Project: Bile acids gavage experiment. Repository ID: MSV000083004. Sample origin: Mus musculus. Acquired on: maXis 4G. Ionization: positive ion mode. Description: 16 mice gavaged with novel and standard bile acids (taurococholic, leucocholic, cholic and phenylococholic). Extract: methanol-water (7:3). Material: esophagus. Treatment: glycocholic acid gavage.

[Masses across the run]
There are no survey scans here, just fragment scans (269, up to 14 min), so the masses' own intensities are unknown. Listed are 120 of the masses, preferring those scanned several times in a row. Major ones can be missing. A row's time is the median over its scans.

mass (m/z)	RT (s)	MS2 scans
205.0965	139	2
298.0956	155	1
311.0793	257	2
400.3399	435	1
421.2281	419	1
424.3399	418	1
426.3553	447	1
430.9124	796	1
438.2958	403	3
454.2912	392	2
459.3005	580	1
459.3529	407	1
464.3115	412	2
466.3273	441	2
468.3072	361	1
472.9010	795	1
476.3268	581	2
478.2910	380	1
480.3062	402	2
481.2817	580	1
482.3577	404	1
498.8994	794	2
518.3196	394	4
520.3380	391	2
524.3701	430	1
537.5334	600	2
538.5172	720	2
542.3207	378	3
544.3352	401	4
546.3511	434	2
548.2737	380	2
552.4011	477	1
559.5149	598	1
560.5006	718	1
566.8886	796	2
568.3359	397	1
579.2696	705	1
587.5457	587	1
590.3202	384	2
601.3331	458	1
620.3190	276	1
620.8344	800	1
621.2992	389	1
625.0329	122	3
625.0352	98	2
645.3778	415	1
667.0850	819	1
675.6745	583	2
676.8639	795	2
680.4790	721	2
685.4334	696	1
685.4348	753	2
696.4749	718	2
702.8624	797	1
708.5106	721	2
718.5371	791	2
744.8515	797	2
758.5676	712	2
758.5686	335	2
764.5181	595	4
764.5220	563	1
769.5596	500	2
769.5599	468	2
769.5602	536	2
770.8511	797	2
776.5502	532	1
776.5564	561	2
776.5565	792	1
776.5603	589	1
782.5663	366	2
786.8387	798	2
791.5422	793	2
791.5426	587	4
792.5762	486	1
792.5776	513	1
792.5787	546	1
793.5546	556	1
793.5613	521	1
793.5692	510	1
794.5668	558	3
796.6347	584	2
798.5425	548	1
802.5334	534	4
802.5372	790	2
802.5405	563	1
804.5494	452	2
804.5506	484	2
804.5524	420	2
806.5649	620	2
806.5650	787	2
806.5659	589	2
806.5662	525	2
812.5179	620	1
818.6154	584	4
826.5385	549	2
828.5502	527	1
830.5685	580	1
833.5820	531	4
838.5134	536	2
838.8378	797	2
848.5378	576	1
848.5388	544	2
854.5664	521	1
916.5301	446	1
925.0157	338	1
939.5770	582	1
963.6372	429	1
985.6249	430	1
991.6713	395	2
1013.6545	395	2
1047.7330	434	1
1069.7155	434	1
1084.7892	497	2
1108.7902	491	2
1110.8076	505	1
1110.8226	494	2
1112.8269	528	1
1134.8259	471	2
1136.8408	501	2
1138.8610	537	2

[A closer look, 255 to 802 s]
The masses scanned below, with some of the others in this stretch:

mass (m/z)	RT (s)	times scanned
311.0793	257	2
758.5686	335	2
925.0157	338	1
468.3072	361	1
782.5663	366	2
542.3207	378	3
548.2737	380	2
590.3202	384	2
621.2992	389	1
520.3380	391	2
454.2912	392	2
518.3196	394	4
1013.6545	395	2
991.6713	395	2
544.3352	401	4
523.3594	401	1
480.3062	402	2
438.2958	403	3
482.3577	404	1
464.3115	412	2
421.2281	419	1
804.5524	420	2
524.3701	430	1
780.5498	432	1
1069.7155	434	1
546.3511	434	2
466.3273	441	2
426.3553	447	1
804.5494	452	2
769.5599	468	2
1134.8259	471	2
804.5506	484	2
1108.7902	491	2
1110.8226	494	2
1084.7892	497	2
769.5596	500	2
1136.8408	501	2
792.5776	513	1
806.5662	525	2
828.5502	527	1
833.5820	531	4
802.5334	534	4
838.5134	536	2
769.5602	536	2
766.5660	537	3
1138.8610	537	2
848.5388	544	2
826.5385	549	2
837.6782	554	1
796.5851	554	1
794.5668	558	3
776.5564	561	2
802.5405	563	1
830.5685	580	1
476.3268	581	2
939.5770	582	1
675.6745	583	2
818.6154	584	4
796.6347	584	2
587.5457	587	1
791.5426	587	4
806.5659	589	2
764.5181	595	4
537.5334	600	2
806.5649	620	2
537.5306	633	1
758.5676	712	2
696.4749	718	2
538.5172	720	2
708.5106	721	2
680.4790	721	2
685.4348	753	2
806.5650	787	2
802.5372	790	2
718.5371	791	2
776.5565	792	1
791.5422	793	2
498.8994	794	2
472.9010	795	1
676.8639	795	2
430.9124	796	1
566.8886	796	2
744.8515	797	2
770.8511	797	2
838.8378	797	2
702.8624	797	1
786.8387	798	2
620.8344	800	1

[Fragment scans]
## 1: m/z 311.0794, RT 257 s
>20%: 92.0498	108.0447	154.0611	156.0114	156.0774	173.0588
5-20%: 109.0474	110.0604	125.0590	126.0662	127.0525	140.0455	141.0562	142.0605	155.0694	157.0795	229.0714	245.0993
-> C12H14N4O4S, [M+H]+: Sulfadimethoxine or an isomer (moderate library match). COc1cc(NS(=O)(=O)c2ccc(N)cc2)nc(OC)n1 The spectrum does not separate it from Sulfadoxine (COc1ncnc(NS(=O)(=O)c2ccc(N)cc2)c1OC). Class: Benzenoids / Benzene and substituted derivatives.
Peak formulas, by exact mass: 92.0498: C6H6N+; 108.0447: C6H6NO+; 110.0604: C6H8NO+; 126.0662: C5H8N3O+; 140.0455: C5H6N3O2+; 154.0611: C6H8N3O2+; 155.0694: C6H9N3O2+•; 156.0114: C6H6NO2S+; 156.0774: C6H10N3O2+; 173.0588: C9H7N3O+•

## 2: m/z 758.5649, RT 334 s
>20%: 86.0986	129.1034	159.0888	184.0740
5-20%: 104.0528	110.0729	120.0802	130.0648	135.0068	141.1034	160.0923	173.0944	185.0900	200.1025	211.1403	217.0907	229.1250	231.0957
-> Level 3: PC 34:2 | C42H80NO8P | [M+H]+.
Peak formulas, by exact mass: 120.0802: C8H10N+; 130.0648: C9H8N+

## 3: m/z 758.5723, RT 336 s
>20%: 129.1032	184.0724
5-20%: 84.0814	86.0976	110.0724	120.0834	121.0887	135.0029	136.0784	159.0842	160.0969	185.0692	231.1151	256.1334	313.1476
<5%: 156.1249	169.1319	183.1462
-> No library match. No confident formula. Low-mass fragments fit 129.1032 C6H13N2O+, 84.0814 C5H10N+.

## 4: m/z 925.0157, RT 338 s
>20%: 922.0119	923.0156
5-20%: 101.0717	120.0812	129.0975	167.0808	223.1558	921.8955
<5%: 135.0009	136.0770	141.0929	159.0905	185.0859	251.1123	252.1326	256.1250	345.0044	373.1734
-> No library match. No confident formula. Low-mass fragments fit 120.0812 C8H10N+, 101.0717 C4H9N2O+.

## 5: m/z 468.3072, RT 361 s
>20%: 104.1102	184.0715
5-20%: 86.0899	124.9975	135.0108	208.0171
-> Ion formula C22H47NO7P+; adduct and structure open. A better scan would help confirm this.

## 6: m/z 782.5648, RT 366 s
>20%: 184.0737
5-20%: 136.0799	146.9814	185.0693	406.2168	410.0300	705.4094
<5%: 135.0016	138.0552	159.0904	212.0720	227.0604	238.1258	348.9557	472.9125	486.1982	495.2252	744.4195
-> C44H81NO8P+; most likely C44H80NO8P as [M+H]+. No structure assigned. Likely class: Glycerophospholipids.
Peak formulas, by exact mass: 138.0552: C7H8NO2+; 185.0693: C8H11NO4+•; 212.0720: C13H10NO2+

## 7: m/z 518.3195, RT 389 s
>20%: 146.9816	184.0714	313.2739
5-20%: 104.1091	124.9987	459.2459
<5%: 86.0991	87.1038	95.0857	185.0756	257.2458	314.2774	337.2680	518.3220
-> Ion formula C24H50NNaO7P+; adduct and structure open. Likely class: Glycerophospholipids.
Peak formulas, by exact mass: 146.9816: C2H5NaO4P+; 313.2739: C19H37O3+; 518.3220: C24H50NNaO7P+ (precursor)

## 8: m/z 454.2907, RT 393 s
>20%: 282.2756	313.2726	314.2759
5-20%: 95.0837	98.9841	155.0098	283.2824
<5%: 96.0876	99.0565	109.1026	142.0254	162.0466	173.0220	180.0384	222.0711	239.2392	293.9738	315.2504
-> LPE 16:0, C21H44NO7P, [M+H]+; lysophosphatidylethanolamine by its class-specific fragments.
Peak formulas, by exact mass: 98.9841: H4O4P+; 173.0220: C3H10O6P+

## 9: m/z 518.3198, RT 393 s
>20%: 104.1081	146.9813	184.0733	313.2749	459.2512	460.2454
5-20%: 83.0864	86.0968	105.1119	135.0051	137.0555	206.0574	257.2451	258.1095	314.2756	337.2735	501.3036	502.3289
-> Ion formula C24H50NNaO7P+; adduct and structure open. Likely class: Glycerophospholipids.
Peak formulas, by exact mass: 83.0864: C6H11+; 86.0968: C5H12N+; 104.1081: C5H14NO+; 146.9813: C2H5NaO4P+; 313.2749: C19H37O3+; 459.2512: C21H41NaO7P+ loss of C3H9N; 460.2454: C20H40NNaO7P+ loss of C4H10

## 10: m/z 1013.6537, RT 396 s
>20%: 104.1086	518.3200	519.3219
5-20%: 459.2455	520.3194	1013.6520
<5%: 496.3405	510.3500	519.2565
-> Ion formula C48H100N2NaO14P2+; adduct and structure open. Likely class: Glycerophospholipids.

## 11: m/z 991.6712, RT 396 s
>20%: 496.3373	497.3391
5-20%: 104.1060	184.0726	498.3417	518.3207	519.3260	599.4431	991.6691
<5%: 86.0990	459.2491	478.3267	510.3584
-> Ion formula C48H101N2O14P2+; adduct and structure open. Likely class: Glycerophospholipids.
Peak formulas, by exact mass: 599.4431: C29H64N2O8P+; 991.6691: C48H101N2O14P2+ (precursor)

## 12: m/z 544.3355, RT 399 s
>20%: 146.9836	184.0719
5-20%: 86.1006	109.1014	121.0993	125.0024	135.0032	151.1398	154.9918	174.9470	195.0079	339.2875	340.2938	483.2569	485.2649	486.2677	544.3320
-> Ion formula C26H52NNaO7P+; adduct and structure open. Likely class: Glycerophospholipids.
Peak formulas, by exact mass: 109.1014: C8H13+; 146.9836: C4H4O4P+; 339.2875: C19H40NaO3+; 485.2649: C23H43NaO7P+ loss of C3H9N

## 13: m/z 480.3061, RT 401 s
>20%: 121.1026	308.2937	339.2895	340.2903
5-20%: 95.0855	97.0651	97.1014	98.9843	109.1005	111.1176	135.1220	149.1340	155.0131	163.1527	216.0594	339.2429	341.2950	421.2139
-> Ion formula C23H47NO7P+; adduct and structure open. Likely class: Glycerophospholipids.
Peak formulas, by exact mass: 95.0855: C7H11+; 97.0651: C6H9O+; 97.1014: C7H13+; 98.9843: H4O4P+; 109.1005: C8H13+; 111.1176: C8H15+; 339.2895: C21H39O3+

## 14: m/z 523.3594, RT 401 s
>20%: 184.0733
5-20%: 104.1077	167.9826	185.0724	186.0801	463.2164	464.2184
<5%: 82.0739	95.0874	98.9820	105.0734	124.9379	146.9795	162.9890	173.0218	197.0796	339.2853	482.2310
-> Tentative composition C26H53NO7P+. The selected precursor is its M+1 isotope peak.

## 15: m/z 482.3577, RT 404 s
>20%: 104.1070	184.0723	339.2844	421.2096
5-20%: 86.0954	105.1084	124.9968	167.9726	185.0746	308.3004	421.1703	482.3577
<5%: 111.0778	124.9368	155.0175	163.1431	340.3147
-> Tentative composition C24H53NO6P+. This ion alone may not settle the call.

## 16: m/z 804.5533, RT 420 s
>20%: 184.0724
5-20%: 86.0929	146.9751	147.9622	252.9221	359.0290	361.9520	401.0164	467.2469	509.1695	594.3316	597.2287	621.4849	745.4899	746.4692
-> phosphatidylcholine; PC 38:7; C46H78NO8P; [M+H]+.
Peak formulas, by exact mass: 621.4849: C34H70O7P+

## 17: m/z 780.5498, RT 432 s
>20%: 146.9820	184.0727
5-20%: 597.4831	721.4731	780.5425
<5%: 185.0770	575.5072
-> Tentative composition C42H80NNaO8P+. Likely class: Glycerophospholipids.
Peak formulas, by exact mass: 146.9820: C2H5NaO4P+

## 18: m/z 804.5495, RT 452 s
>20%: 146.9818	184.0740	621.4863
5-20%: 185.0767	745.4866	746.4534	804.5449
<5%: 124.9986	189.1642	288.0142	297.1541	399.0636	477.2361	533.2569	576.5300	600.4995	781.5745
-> Lipid PC 38:7 (C46H78NO8P, [M+H]+); chains and positions are not fixed.
Peak formulas, by exact mass: 189.1642: C14H21+; 600.4995: C38H66NO4+; 621.4863: C34H70O7P+

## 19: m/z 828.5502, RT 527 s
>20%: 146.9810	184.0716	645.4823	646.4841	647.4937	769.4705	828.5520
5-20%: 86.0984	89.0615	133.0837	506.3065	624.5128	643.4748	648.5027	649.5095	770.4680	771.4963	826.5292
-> Tentative composition C48H79NO8P+.

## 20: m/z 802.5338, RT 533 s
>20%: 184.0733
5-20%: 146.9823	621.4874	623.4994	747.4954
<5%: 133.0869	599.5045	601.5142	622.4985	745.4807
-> Lipid PC 38:8 (C46H76NO8P, [M+H]+); chains and positions are not fixed.
Peak formulas, by exact mass: 745.4807: C43H70O8P+ loss of C3H7N; 747.4954: C43H72O8P+ loss of C3H5N

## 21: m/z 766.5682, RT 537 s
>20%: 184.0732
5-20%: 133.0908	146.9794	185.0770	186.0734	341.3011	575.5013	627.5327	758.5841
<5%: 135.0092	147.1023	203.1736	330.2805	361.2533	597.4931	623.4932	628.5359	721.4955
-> Tentative composition C44H81NO7P+. A better scan would help confirm this.
Peak formulas, by exact mass: 147.1023: C7H15O3+; 330.2805: C22H36NO+

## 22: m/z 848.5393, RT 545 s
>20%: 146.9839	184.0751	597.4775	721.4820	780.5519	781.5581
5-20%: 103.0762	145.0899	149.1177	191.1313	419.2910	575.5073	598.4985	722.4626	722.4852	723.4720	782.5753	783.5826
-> Tentative composition C45H80NNaO10P+. This ion alone may not settle the call.
Peak formulas, by exact mass: 103.0762: C5H11O2+; 146.9839: C4H4O4P+; 149.1177: C7H17O3+; 419.2910: C20H45NaO5P+

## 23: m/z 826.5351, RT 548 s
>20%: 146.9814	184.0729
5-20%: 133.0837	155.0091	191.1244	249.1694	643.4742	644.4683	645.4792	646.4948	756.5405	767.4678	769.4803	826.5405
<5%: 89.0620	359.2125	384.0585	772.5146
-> Ion formula C46H78NNaO8P+; adduct and structure open. Likely class: Glycerophospholipids.
Peak formulas, by exact mass: 146.9814: C2H5NaO4P+; 249.1694: C12H25O5+; 767.4678: C43H69NaO8P+ loss of C3H9N; 769.4803: C43H71NaO8P+ loss of C3H7N; 826.5405: C46H78NNaO8P+ (precursor)

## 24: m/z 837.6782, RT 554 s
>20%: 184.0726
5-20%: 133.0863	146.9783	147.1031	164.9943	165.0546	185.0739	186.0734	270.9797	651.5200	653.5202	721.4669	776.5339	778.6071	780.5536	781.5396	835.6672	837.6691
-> Tentative composition C47H95N2NaO6P+.

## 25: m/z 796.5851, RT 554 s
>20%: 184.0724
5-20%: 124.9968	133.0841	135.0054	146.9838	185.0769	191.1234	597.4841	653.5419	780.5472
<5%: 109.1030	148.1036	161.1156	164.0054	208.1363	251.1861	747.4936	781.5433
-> Tentative composition C45H83NO8P+.

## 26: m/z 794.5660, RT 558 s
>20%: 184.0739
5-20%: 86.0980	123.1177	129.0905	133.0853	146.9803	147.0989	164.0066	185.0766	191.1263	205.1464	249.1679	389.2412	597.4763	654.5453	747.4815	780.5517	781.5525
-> C45H81NO8P+; most likely C45H80NO8P as [M+H]+. No structure assigned. Likely class: Glycerophospholipids.
Peak formulas, by exact mass: 123.1177: C9H15+; 129.0905: C7H13O2+

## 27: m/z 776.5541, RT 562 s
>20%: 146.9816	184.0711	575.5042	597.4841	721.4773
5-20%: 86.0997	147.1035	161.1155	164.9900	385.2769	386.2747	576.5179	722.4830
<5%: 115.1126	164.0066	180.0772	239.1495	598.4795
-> Tentative composition C45H79NO7P+. A better scan would help confirm this.

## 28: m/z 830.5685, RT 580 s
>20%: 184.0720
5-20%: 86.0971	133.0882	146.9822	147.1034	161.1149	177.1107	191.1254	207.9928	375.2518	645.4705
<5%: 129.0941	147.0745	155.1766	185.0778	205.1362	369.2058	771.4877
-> Tentative composition C48H81NO8P+.

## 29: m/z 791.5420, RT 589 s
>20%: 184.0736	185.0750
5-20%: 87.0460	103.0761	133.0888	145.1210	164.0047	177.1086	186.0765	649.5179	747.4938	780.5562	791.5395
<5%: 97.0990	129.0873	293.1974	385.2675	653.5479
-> Tentative composition C45H77NO8P+. The selected precursor is its M+1 isotope peak.

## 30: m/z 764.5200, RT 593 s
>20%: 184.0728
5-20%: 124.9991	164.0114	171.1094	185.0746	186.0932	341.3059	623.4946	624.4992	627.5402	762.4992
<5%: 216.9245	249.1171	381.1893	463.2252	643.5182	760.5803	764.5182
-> Ion formula C43H75NO8P+; adduct and structure open. Likely class: Glycerophospholipids.
Peak formulas, by exact mass: 164.0114: C4H7NO4P+; 341.3059: C21H41O3+; 463.2252: C25H36O6P+; 764.5182: C43H75NO8P+ (precursor)

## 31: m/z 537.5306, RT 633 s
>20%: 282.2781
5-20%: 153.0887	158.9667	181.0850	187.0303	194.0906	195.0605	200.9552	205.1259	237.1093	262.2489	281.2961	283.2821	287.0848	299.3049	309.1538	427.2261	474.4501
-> Ion formula C34H69N2O2+; adduct and structure open. A better scan would help confirm this.

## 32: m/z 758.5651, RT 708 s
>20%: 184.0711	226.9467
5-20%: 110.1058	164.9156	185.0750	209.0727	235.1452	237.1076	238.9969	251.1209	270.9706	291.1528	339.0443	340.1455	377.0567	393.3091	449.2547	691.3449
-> Ion formula C42H81NO8P+; adduct and structure open.

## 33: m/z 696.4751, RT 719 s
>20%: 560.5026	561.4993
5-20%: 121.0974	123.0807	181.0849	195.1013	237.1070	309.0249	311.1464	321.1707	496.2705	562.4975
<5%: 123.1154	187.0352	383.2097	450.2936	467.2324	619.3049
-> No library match. No confident formula. Low-mass fragments fit 123.0807 C8H11O+, 121.0974 C4H13N2O2+.

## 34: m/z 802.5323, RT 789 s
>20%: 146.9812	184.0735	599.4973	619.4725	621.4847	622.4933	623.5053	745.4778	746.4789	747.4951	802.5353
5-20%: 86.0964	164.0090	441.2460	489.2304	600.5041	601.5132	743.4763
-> Likely the lipid PC 36:5 (C44H78NO8P, [M+Na]+).
Peak formulas, by exact mass: 86.0964: C5H12N+; 146.9812: C2H5NaO4P+; 164.0090: C2H8NNaO4P+; 622.4933: C35H70NNaO4P+; 745.4778: C41H71NaO8P+ loss of C3H7N; 802.5353: C44H78NNaO8P+ (precursor)

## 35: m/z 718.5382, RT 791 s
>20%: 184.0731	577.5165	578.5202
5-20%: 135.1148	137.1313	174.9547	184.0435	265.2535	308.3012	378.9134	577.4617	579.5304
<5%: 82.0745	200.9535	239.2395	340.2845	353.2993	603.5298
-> Ion formula C39H77NO8P+; adduct and structure open. Likely class: Glycerophospholipids.
Peak formulas, by exact mass: 265.2535: C18H33O+; 340.2845: C20H38NO3+; 577.4617: C32H66O6P+

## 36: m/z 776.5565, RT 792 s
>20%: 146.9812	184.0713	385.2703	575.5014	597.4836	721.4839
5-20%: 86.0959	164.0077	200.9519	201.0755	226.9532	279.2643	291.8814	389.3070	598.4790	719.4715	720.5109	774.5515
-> Tentative composition C45H79NO7P+. A better scan would help confirm this.

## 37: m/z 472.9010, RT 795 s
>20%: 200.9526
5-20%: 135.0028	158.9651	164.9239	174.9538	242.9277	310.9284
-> Reads as inorganic or metal-containing ion.

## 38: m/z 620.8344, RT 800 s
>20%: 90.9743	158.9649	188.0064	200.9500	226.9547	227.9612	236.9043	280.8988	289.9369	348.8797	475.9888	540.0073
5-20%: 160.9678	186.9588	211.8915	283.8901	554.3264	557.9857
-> Reads as inorganic or metal-containing ion.

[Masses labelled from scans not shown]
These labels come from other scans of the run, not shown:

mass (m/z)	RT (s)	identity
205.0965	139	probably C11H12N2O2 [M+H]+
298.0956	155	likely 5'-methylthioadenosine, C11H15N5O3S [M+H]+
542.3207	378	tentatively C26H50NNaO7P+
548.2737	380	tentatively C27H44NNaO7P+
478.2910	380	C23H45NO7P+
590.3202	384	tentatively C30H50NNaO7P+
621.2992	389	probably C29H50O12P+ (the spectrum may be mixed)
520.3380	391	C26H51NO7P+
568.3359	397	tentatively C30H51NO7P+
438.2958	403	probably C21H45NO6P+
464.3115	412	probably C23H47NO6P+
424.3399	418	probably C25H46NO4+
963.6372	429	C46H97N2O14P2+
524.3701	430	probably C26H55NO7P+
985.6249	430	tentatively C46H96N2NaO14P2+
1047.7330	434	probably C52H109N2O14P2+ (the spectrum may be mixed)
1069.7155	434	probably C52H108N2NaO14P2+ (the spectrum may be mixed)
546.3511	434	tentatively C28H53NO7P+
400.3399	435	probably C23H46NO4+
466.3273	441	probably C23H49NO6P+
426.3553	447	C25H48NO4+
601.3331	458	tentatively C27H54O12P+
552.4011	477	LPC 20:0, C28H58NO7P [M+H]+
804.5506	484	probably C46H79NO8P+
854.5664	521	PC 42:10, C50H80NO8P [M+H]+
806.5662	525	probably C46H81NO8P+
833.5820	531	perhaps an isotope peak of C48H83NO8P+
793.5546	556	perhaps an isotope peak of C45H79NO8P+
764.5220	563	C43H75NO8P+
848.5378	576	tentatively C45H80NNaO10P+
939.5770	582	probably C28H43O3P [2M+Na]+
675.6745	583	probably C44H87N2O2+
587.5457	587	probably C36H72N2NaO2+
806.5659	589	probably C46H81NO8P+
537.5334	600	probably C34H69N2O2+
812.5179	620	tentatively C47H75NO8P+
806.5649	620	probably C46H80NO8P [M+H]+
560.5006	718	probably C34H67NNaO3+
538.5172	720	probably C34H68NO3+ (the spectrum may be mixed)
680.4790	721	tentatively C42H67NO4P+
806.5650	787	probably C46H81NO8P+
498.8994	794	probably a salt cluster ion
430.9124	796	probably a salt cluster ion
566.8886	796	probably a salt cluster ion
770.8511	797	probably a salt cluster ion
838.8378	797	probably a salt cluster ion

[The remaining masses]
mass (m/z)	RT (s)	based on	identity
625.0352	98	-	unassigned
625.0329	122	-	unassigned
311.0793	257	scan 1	tentatively Sulfadimethoxine or an isomer, C12H14N4O4S [M+H]+, often an added standard
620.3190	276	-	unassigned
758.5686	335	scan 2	PC 34:2, C42H80NO8P [M+H]+
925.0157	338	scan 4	unassigned
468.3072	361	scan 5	probably C22H47NO7P+
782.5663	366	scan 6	probably C44H80NO8P [M+H]+
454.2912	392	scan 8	LPE 16:0, C21H44NO7P [M+H]+
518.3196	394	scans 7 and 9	C24H50NNaO7P+
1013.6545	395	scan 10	C48H100N2NaO14P2+
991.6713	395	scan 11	C48H101N2O14P2+
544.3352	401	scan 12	C26H52NNaO7P+
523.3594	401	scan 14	perhaps an isotope peak of C26H53NO7P+
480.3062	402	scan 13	C23H47NO7P+
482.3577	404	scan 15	tentatively C24H53NO6P+
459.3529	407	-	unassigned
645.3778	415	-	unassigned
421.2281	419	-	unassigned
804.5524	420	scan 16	PC 38:7, C46H78NO8P [M+H]+
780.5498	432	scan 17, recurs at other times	tentatively C42H80NNaO8P+ (perhaps background, or a peak's tail)
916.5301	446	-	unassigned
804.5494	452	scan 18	PC 38:7, C46H78NO8P [M+H]+
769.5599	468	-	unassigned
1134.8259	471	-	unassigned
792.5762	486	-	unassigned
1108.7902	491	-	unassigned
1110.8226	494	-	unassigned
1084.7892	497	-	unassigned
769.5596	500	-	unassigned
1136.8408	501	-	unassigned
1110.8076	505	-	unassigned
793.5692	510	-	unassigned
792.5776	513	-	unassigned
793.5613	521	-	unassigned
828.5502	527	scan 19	tentatively C48H79NO8P+
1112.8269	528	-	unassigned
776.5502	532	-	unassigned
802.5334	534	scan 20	PC 38:8, C46H76NO8P [M+H]+
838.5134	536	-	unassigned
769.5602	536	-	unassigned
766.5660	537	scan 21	tentatively C44H81NO7P+
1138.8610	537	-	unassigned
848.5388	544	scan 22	tentatively C45H80NNaO10P+
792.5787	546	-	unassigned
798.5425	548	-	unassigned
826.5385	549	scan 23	C46H78NNaO8P+
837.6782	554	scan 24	tentatively C47H95N2NaO6P+
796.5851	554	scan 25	tentatively C45H83NO8P+
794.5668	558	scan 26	probably C45H80NO8P [M+H]+
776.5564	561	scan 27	tentatively C45H79NO7P+
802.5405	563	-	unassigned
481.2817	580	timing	probably [M+Na]+ of the molecule that gives 939.5770 (C28H43O3P)
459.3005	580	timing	probably [M+H]+ of the molecule that gives 939.5770 (C28H43O3P)
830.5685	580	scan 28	tentatively C48H81NO8P+
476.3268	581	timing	probably [M+NH4]+ of the molecule that gives 939.5770 (C28H43O3P)
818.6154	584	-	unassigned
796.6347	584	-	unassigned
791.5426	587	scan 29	perhaps an isotope peak of C45H77NO8P+
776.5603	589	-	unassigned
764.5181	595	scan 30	C43H75NO8P+
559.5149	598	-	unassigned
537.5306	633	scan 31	probably C34H69N2O2+
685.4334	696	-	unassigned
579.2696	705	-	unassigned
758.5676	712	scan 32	probably C42H81NO8P+
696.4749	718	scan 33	unassigned
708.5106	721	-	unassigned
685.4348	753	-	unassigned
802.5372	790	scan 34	likely PC 36:5, C44H78NO8P [M+Na]+
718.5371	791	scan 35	C39H77NO8P+
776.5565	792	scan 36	tentatively C45H79NO7P+
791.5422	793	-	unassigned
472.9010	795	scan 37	probably an inorganic or metal-containing ion
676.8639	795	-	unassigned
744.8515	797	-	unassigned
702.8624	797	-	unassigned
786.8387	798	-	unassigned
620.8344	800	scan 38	probably an inorganic or metal-containing ion
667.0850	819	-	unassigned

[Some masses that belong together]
- At 582 s, 4 masses probably come from one molecule, C28H43O3P: 939.5770 [2M+Na]+, 459.3005 [M+H]+, 481.2817 [M+Na]+ and 476.3268 [M+NH4]+.